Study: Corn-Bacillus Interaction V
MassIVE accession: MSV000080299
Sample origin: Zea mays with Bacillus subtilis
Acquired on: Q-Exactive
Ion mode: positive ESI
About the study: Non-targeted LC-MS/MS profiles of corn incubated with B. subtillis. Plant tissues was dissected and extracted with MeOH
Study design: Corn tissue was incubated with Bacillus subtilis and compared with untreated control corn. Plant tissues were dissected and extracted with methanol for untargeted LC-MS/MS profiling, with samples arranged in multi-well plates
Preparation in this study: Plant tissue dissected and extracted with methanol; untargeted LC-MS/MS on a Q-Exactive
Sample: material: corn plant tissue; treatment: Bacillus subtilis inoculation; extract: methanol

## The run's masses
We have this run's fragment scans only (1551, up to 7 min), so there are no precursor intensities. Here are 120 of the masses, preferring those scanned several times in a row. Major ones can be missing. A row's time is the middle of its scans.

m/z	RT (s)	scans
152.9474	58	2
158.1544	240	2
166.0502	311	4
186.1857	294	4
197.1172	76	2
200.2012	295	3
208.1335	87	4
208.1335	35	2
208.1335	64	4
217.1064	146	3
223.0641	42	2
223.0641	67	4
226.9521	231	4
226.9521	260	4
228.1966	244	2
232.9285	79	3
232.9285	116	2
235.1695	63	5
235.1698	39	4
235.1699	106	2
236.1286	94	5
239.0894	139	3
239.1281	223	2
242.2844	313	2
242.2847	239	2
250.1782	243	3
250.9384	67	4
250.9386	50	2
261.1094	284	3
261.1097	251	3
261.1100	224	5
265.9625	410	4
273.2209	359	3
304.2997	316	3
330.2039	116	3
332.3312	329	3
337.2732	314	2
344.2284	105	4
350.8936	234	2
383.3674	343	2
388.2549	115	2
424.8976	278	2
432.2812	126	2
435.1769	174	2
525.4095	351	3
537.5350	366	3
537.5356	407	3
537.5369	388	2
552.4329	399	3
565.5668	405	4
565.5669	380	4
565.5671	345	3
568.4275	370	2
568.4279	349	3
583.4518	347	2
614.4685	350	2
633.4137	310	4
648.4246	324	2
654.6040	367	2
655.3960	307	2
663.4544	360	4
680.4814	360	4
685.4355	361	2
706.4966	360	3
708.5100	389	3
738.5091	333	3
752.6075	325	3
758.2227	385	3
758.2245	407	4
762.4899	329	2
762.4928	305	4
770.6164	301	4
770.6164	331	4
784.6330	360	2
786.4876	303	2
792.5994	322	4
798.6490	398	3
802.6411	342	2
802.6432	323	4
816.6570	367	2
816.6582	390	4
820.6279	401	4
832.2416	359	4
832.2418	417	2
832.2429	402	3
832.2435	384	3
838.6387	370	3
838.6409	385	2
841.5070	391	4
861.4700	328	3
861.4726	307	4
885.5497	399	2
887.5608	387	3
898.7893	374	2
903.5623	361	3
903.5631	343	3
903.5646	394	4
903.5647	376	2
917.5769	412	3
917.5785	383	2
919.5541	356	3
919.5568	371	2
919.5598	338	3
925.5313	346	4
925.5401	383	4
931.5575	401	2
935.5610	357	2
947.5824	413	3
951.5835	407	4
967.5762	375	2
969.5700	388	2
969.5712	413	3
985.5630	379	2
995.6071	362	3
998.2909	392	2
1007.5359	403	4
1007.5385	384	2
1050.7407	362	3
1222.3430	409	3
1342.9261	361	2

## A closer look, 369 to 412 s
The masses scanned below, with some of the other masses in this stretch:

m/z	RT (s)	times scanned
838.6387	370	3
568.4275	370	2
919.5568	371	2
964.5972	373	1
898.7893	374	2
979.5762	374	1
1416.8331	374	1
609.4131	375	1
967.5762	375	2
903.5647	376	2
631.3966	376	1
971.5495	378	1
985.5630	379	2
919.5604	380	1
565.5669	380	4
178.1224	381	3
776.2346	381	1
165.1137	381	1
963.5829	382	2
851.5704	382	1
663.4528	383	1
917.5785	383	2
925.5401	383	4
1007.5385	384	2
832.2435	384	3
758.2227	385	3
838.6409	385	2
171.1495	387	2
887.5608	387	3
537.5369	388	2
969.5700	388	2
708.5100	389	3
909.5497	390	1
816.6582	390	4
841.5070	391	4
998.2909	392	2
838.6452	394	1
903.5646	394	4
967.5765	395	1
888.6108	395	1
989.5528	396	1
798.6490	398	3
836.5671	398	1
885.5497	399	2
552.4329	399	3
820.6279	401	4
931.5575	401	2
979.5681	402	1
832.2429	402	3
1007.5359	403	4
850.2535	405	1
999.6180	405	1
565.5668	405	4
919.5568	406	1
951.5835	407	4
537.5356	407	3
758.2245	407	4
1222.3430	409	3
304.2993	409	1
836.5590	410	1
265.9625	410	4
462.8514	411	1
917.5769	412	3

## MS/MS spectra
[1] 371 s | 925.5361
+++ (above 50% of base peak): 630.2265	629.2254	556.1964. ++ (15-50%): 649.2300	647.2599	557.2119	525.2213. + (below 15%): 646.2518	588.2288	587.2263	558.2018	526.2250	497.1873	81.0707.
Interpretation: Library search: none. No formula scored well. Fragments with one fitting formula: 81.0707 C6H9+.

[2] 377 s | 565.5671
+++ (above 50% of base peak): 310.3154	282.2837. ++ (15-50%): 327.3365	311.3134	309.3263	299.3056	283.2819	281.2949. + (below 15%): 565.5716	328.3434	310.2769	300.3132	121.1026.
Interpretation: Best ion formula, uncertain: C36H73N2O2+. This scan alone may not settle the call. Much of the strong signal is not assigned to this ion.

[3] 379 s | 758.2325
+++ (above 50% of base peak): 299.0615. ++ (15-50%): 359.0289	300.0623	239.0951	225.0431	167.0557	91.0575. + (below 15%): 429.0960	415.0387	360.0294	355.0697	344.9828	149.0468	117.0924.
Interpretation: Reads as siloxane background ion. (p = 0.95)

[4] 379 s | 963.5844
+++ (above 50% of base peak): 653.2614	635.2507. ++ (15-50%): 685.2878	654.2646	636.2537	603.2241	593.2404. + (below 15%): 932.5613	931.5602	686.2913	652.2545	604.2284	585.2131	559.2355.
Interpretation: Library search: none. No formula scored well. Losses from the precursor: CH4O to 931.5602.

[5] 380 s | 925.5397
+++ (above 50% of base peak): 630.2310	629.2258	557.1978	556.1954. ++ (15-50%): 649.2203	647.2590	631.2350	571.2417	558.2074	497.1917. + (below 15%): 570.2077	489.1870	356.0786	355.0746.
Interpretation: Best ion formula, uncertain: C55H74N4NaO7+. Another ion of the same compound would help confirm this. (p = 0.73).
Peaks:
  m/z 647.2590 C36H38N3NaO7+•
  m/z 630.2310 C36H35N2NaO7+•
  m/z 629.2258 C36H34N2NaO7+
  m/z 557.1978 C36H29O6+

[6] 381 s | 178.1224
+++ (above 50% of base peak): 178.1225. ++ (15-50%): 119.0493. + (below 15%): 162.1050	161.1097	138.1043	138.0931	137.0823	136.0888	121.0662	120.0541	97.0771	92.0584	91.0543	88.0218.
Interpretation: The ion is C11H16NO+. (p = 0.96).
Peaks:
  m/z 178.1225 precursor
  m/z 119.0493 C8H7O+ (C3H9N lost)
  m/z 91.0543 C7H7+ (C4H9NO lost)

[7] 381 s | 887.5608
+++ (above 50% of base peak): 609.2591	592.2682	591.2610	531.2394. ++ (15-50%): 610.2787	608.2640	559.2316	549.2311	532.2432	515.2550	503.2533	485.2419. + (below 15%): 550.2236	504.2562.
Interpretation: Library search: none. No formula scored well.

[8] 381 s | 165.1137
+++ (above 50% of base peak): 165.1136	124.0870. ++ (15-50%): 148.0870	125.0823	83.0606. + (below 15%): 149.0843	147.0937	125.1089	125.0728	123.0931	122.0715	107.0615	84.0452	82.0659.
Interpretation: The ion is C8H13N4+. (p = 1.00).
Peaks:
  m/z 165.1136 precursor
  m/z 148.0870 C8H10N3+ (NH3 lost)
  m/z 125.0823 C5H9N4+ (C3H4 lost)
  m/z 124.0870 C6H10N3+ (C2H3N lost)
  m/z 122.0715 C6H8N3+ (C2H5N lost)
  m/z 83.0606 C4H7N2+ (C4H6N2 lost)

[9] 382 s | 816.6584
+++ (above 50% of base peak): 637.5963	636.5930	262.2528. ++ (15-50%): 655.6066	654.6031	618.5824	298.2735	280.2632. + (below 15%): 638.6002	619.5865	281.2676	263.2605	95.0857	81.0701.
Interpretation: Ion C46H90NO10+, likely [M+H]+ of C46H89NO10; structure open. (p = 0.85).
Peaks:
  m/z 655.6066 C44H79O3+
  m/z 654.6031 C40H80NO5+
  m/z 637.5963 C44H77O2+
  m/z 636.5930 C40H78NO4+
  m/z 618.5824 C40H76NO3+
  m/z 298.2735 C18H36NO2+
  m/z 280.2632 C18H34NO+
  m/z 262.2528 C18H32N+
  m/z 95.0857 C7H11+
  m/z 81.0701 C6H9+

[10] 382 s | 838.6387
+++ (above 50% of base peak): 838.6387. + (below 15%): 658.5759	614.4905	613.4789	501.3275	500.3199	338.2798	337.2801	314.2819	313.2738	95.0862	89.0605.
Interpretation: Probably HexCer 40:1;O4, C46H89NO10, as [M+Na]+. Another ion of the same compound would help confirm this. (p = 0.79).
Peaks:
  m/z 838.6387 precursor
  m/z 658.5759 C40H77NNaO4+
  m/z 314.2819 C20H37NNa+
  m/z 313.2738 C19H37O3+
  m/z 95.0862 C7H11+

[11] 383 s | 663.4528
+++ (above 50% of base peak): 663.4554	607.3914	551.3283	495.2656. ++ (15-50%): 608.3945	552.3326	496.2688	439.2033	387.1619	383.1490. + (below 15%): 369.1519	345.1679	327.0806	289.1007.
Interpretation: Tris(2,4-di-tert-butylphenyl)phosphate, C42H63O4P, [M+H]+, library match (level 2). SMILES c1cc(OP(=O)(Oc2ccc(C(C)(C)C)cc2C(C)(C)C)Oc2ccc(C(C)(C)C)cc2C(C)(C)C)c(C(C)(C)C)cc1C(C)(C)C. (Organic phosphoric acids and derivatives).
Peaks:
  m/z 663.4554 precursor
  m/z 607.3914 C38H56O4P+ (C4H8 lost)
  m/z 551.3283 C34H48O4P+
  m/z 495.2656 C30H40O4P+
  m/z 439.2033 C26H32O4P+

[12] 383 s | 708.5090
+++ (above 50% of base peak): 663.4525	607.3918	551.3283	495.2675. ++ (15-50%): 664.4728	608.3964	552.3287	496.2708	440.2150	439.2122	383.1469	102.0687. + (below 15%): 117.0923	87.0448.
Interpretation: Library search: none. No formula scored well. Losses from the precursor: C2H7N to 663.4525. Fragments with one fitting formula: 87.0448 C4H7O2+.

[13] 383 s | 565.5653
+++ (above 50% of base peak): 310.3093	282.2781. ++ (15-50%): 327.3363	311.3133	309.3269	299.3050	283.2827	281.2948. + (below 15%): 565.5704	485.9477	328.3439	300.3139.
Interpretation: [M+H]+ of C36H72N2O2; probably N-[2-(hexadecanoylamino)ethyl]octadecanamide, CCCCCCCCCCCCCCCCCC(=O)NCCNC(=O)CCCCCCCCCCCCCCC or a near isomer. (p = 0.73). Likely class: Fatty Acyls.
Peaks:
  m/z 565.5704 precursor
  m/z 327.3363 C20H43N2O+
  m/z 310.3093 C20H40NO+
  m/z 309.3269 C20H41N2+
  m/z 299.3050 C18H39N2O+
  m/z 282.2781 C18H36NO+
  m/z 281.2948 C18H37N2+

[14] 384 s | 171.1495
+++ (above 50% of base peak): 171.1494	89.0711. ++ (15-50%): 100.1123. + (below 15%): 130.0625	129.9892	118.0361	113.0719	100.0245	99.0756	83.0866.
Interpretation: Ion C9H19N2O+, likely [M+H]+ of C9H18N2O; structure open. (p = 0.95).
Ranked candidates for C9H18N2O [M+H]+:
  0.23 1-Cyclohexyl-3-ethylurea, CCNC(=O)NC1CCCCC1
  0.07 2-amino-N-cyclohexylpropanamide, CC(N)C(=O)NC1CCCCC1
  0.70 none of these
Peaks:
  m/z 171.1494 precursor
  m/z 100.1123 C6H14N+ (C3H5NO lost)
  m/z 89.0711 C3H9N2O+ (C6H10 lost)
  m/z 83.0866 C6H11+ (C3H8N2O lost)

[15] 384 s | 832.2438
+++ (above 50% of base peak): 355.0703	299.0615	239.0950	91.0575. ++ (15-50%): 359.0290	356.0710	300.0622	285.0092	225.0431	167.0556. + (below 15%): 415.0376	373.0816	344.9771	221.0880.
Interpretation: Reads as siloxane background ion. (p = 0.95)

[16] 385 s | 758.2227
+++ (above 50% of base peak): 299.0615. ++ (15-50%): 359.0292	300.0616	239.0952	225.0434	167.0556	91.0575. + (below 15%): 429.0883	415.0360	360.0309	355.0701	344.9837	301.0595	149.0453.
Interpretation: Reads as siloxane background ion. (p = 0.95)

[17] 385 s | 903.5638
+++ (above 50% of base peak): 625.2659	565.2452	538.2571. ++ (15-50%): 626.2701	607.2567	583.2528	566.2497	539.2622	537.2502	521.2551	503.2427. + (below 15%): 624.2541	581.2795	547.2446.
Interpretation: Best ion formula, uncertain: C55H75N4O7+. This scan alone may not settle the call. (p = 0.77).
Ranked candidates for C55H74N4O7 [M+H]+:
  0.10 C=Cc1c(C)c2cc3nc(c4c5nc(cc6[nH]c(cc1[nH]2)c(C)c6CC)C(C)=C5C(=O)OC4(O)C(=O)OC)C(CCC(=O)OCC=C(C)CCCC(C)CCCC(C)CCCC(C)C)C3C
  0.90 none of these
Peaks:
  m/z 625.2659 C35H37N4O7+
  m/z 607.2567 C35H35N4O6+
  m/z 583.2528 C33H35N4O6+
  m/z 581.2795 C34H37N4O5+
  m/z 566.2497 C33H34N4O5+•
  m/z 565.2452 C33H33N4O5+
  m/z 547.2446 C31H35N2O7+
  m/z 537.2502 C32H33N4O4+

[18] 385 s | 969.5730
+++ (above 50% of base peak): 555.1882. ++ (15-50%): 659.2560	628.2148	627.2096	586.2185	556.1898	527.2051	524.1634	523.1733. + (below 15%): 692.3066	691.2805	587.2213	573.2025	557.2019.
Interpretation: Best ion formula, uncertain: C57H78N4NaO8+. Another ion of the same compound would help confirm this. (p = 0.67).
Peaks:
  m/z 627.2096 C36H32N2NaO7+
  m/z 587.2213 C36H31N2O6+

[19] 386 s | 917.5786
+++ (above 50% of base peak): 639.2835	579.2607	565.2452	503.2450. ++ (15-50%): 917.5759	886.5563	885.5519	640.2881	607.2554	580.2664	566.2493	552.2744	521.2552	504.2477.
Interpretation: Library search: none. No formula scored well. Losses from the precursor: CH4O to 885.5519.

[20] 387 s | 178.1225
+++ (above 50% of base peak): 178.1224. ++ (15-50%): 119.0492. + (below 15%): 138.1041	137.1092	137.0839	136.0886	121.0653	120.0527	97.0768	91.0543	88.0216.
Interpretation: The ion is C11H16NO+. (p = 0.96).
Peaks:
  m/z 178.1224 precursor
  m/z 119.0492 C8H7O+ (C3H9N lost)
  m/z 91.0543 C7H7+ (C4H9NO lost)

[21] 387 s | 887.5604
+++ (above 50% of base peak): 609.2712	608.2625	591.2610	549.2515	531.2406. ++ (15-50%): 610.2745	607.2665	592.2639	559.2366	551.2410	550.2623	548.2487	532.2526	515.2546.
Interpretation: Best ion formula, uncertain: C55H73N4O6+. The selected precursor is its M+2 isotope peak. (p = 0.69)

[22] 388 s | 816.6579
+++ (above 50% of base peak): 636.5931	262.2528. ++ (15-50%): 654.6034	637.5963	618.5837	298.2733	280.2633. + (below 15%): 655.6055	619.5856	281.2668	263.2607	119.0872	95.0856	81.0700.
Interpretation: Ion C46H90NO10+, likely [M+H]+ of C46H89NO10; structure open. (p = 0.85).
Peaks:
  m/z 655.6055 C44H79O3+
  m/z 654.6034 C40H80NO5+
  m/z 636.5931 C40H78NO4+
  m/z 619.5856 C44H75O+
  m/z 618.5837 C40H76NO3+
  m/z 298.2733 C18H36NO2+
  m/z 280.2633 C18H34NO+
  m/z 262.2528 C18H32N+
  m/z 95.0856 C7H11+
  m/z 81.0700 C6H9+

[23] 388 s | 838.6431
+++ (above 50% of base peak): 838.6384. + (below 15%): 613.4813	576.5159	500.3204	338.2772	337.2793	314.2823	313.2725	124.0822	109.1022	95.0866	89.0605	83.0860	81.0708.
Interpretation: Best ion formula, uncertain: C46H89NNaO10+. Another ion of the same compound would help confirm this. (p = 0.80).
Peaks:
  m/z 838.6384 precursor
  m/z 314.2823 C20H37NNa+
  m/z 313.2725 C19H37O3+
  m/z 109.1022 C8H13+
  m/z 95.0866 C7H11+
  m/z 83.0860 C6H11+
  m/z 81.0708 C6H9+

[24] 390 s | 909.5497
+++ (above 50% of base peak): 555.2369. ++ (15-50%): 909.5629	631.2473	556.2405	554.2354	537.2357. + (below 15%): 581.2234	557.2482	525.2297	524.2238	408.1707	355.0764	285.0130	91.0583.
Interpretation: Ion C55H74N4NaO6+, likely [M+Na]+ of C55H74N4O6; structure open. (p = 0.84). Likely class: Tetrapyrroles and derivatives. Another ion of the same compound would help confirm this.
Peaks:
  m/z 554.2354 C37H32NO4+
  m/z 537.2357 C31H34N2NaO5+
  m/z 524.2238 C36H30NO3+

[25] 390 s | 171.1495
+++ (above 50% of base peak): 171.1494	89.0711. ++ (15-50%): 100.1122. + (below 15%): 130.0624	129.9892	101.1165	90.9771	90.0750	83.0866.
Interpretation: Ion C9H19N2O+, likely [M+H]+ of C9H18N2O; structure open. (p = 0.97).
Ranked candidates for C9H18N2O [M+H]+:
  0.24 1-Cyclohexyl-3-ethylurea, CCNC(=O)NC1CCCCC1
  0.07 2-amino-N-cyclohexylpropanamide, CC(N)C(=O)NC1CCCCC1
  0.69 none of these
Peaks:
  m/z 171.1494 precursor
  m/z 100.1122 C6H14N+ (C3H5NO lost)
  m/z 89.0711 C3H9N2O+ (C6H10 lost)
  m/z 83.0866 C6H11+ (C3H8N2O lost)

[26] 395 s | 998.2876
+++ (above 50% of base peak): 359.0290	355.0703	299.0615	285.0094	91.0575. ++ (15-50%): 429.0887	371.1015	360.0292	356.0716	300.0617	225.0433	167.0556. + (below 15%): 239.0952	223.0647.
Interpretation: Reads as siloxane background ion. (p = 0.95)

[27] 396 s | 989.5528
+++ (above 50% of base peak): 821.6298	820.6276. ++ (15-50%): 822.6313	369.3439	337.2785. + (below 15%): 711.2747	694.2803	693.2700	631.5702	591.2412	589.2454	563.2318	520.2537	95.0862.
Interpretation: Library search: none. No formula scored well. Fragments with one fitting formula: 95.0862 C7H11+.

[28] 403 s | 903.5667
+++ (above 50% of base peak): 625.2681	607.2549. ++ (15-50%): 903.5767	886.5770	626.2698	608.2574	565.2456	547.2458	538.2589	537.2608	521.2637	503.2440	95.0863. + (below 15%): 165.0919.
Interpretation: Best ion formula, uncertain: C55H75N4O7+. (p = 0.58). Likely class: Tetrapyrroles and derivatives.
Peaks:
  m/z 625.2681 C35H37N4O7+
  m/z 607.2549 C35H35N4O6+
  m/z 565.2456 C33H33N4O5+
  m/z 537.2608 C30H37N2O7+
  m/z 521.2637 C30H37N2O6+
  m/z 165.0919 C10H13O2+
  m/z 95.0863 C7H11+

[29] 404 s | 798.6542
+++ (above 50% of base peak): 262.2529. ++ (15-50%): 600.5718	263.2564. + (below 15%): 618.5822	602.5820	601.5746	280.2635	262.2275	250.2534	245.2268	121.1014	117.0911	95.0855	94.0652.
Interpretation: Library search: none. No formula scored well. Fragments with one fitting formula: 121.1014 C9H13+, 95.0855 C7H11+, 94.0652 C6H8N+.

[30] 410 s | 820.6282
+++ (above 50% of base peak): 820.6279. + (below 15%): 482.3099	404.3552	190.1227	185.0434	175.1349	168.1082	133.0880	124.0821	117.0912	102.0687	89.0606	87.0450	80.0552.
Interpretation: Probably HexCer 40:2;O3, C46H87NO9, as [M+Na]+. Another ion of the same compound would help confirm this. (p = 0.88).
Peaks:
  m/z 820.6279 precursor
  m/z 404.3552 C26H46NO2+
  m/z 190.1227 C12H16NO+
  m/z 185.0434 C6H10NaO5+
  m/z 175.1349 C12H17N+•
  m/z 117.0912 C6H13O2+
  m/z 87.0450 C4H7O2+

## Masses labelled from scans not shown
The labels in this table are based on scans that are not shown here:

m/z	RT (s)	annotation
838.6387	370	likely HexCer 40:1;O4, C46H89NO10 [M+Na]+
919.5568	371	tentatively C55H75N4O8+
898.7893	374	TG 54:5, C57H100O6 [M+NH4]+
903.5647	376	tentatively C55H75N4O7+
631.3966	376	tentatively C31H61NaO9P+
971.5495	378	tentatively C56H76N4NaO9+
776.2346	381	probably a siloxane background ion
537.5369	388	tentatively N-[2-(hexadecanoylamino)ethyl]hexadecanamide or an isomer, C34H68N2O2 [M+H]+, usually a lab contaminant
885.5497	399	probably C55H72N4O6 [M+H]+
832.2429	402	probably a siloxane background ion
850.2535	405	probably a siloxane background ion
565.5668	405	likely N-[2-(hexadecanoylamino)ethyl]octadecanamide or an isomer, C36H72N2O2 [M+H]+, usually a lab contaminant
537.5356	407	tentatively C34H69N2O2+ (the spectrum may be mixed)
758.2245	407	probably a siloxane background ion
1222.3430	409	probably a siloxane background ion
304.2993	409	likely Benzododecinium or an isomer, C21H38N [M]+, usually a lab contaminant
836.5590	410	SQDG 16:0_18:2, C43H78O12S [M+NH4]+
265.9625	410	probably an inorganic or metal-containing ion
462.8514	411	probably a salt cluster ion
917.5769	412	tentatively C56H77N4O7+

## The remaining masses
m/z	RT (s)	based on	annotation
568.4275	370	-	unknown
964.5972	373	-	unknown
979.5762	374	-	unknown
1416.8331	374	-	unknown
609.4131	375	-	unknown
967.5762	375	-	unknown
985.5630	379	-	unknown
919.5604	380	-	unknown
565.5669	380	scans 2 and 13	likely N-[2-(hexadecanoylamino)ethyl]octadecanamide or an isomer, C36H72N2O2 [M+H]+, usually a lab contaminant
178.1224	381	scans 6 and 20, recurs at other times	C11H16NO+ (perhaps background, or a peak's tail)
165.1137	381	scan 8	C8H13N4+
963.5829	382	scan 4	unknown
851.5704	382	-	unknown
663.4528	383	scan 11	putatively Tris(2,4-di-tert-butylphenyl)phosphate, C42H63O4P [M+H]+, usually a lab contaminant
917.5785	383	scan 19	unknown
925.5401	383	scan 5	tentatively C55H74N4NaO7+
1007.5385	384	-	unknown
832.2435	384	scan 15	probably a siloxane background ion
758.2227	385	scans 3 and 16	probably a siloxane background ion
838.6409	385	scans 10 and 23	likely HexCer 40:1;O4, C46H89NO10 [M+Na]+
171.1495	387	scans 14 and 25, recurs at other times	probably C9H18N2O [M+H]+ (perhaps background, or a peak's tail)
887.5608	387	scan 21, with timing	probably [M+H]+ of the molecule that gives 909.5497 (C55H74N4O6)
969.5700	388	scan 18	tentatively C57H78N4NaO8+
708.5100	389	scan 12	unknown
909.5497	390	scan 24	probably C55H74N4O6 [M+Na]+
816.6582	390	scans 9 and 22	probably C46H89NO10 [M+H]+
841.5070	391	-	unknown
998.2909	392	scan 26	probably a siloxane background ion
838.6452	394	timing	probably [M+Na]+ of the molecule that gives 816.6582 (C46H89NO10)
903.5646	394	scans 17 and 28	tentatively C55H75N4O7+
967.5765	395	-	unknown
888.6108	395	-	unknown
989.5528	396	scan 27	unknown
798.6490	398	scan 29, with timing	probably [M+H]+ of the molecule that gives 820.6279 (likely HexCer 40:2;O3)
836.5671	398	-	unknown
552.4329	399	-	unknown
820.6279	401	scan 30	likely HexCer 40:2;O3, C46H87NO9 [M+Na]+
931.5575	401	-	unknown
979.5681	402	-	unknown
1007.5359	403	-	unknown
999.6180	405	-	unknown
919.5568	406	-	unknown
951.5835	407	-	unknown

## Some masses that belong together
- At 390 s, 2 masses probably come from one molecule, C55H74N4O6: 909.5497 [M+Na]+ and 887.5608 [M+H]+.
- At 390 s, 2 masses probably come from one molecule, C46H89NO10: 816.6582 [M+H]+ and 838.6452 [M+Na]+.
- At 401 s, 2 masses probably come from one molecule, likely HexCer 40:2;O3 (C46H87NO9): 820.6279 [M+Na]+ and 798.6490 [M+H]+.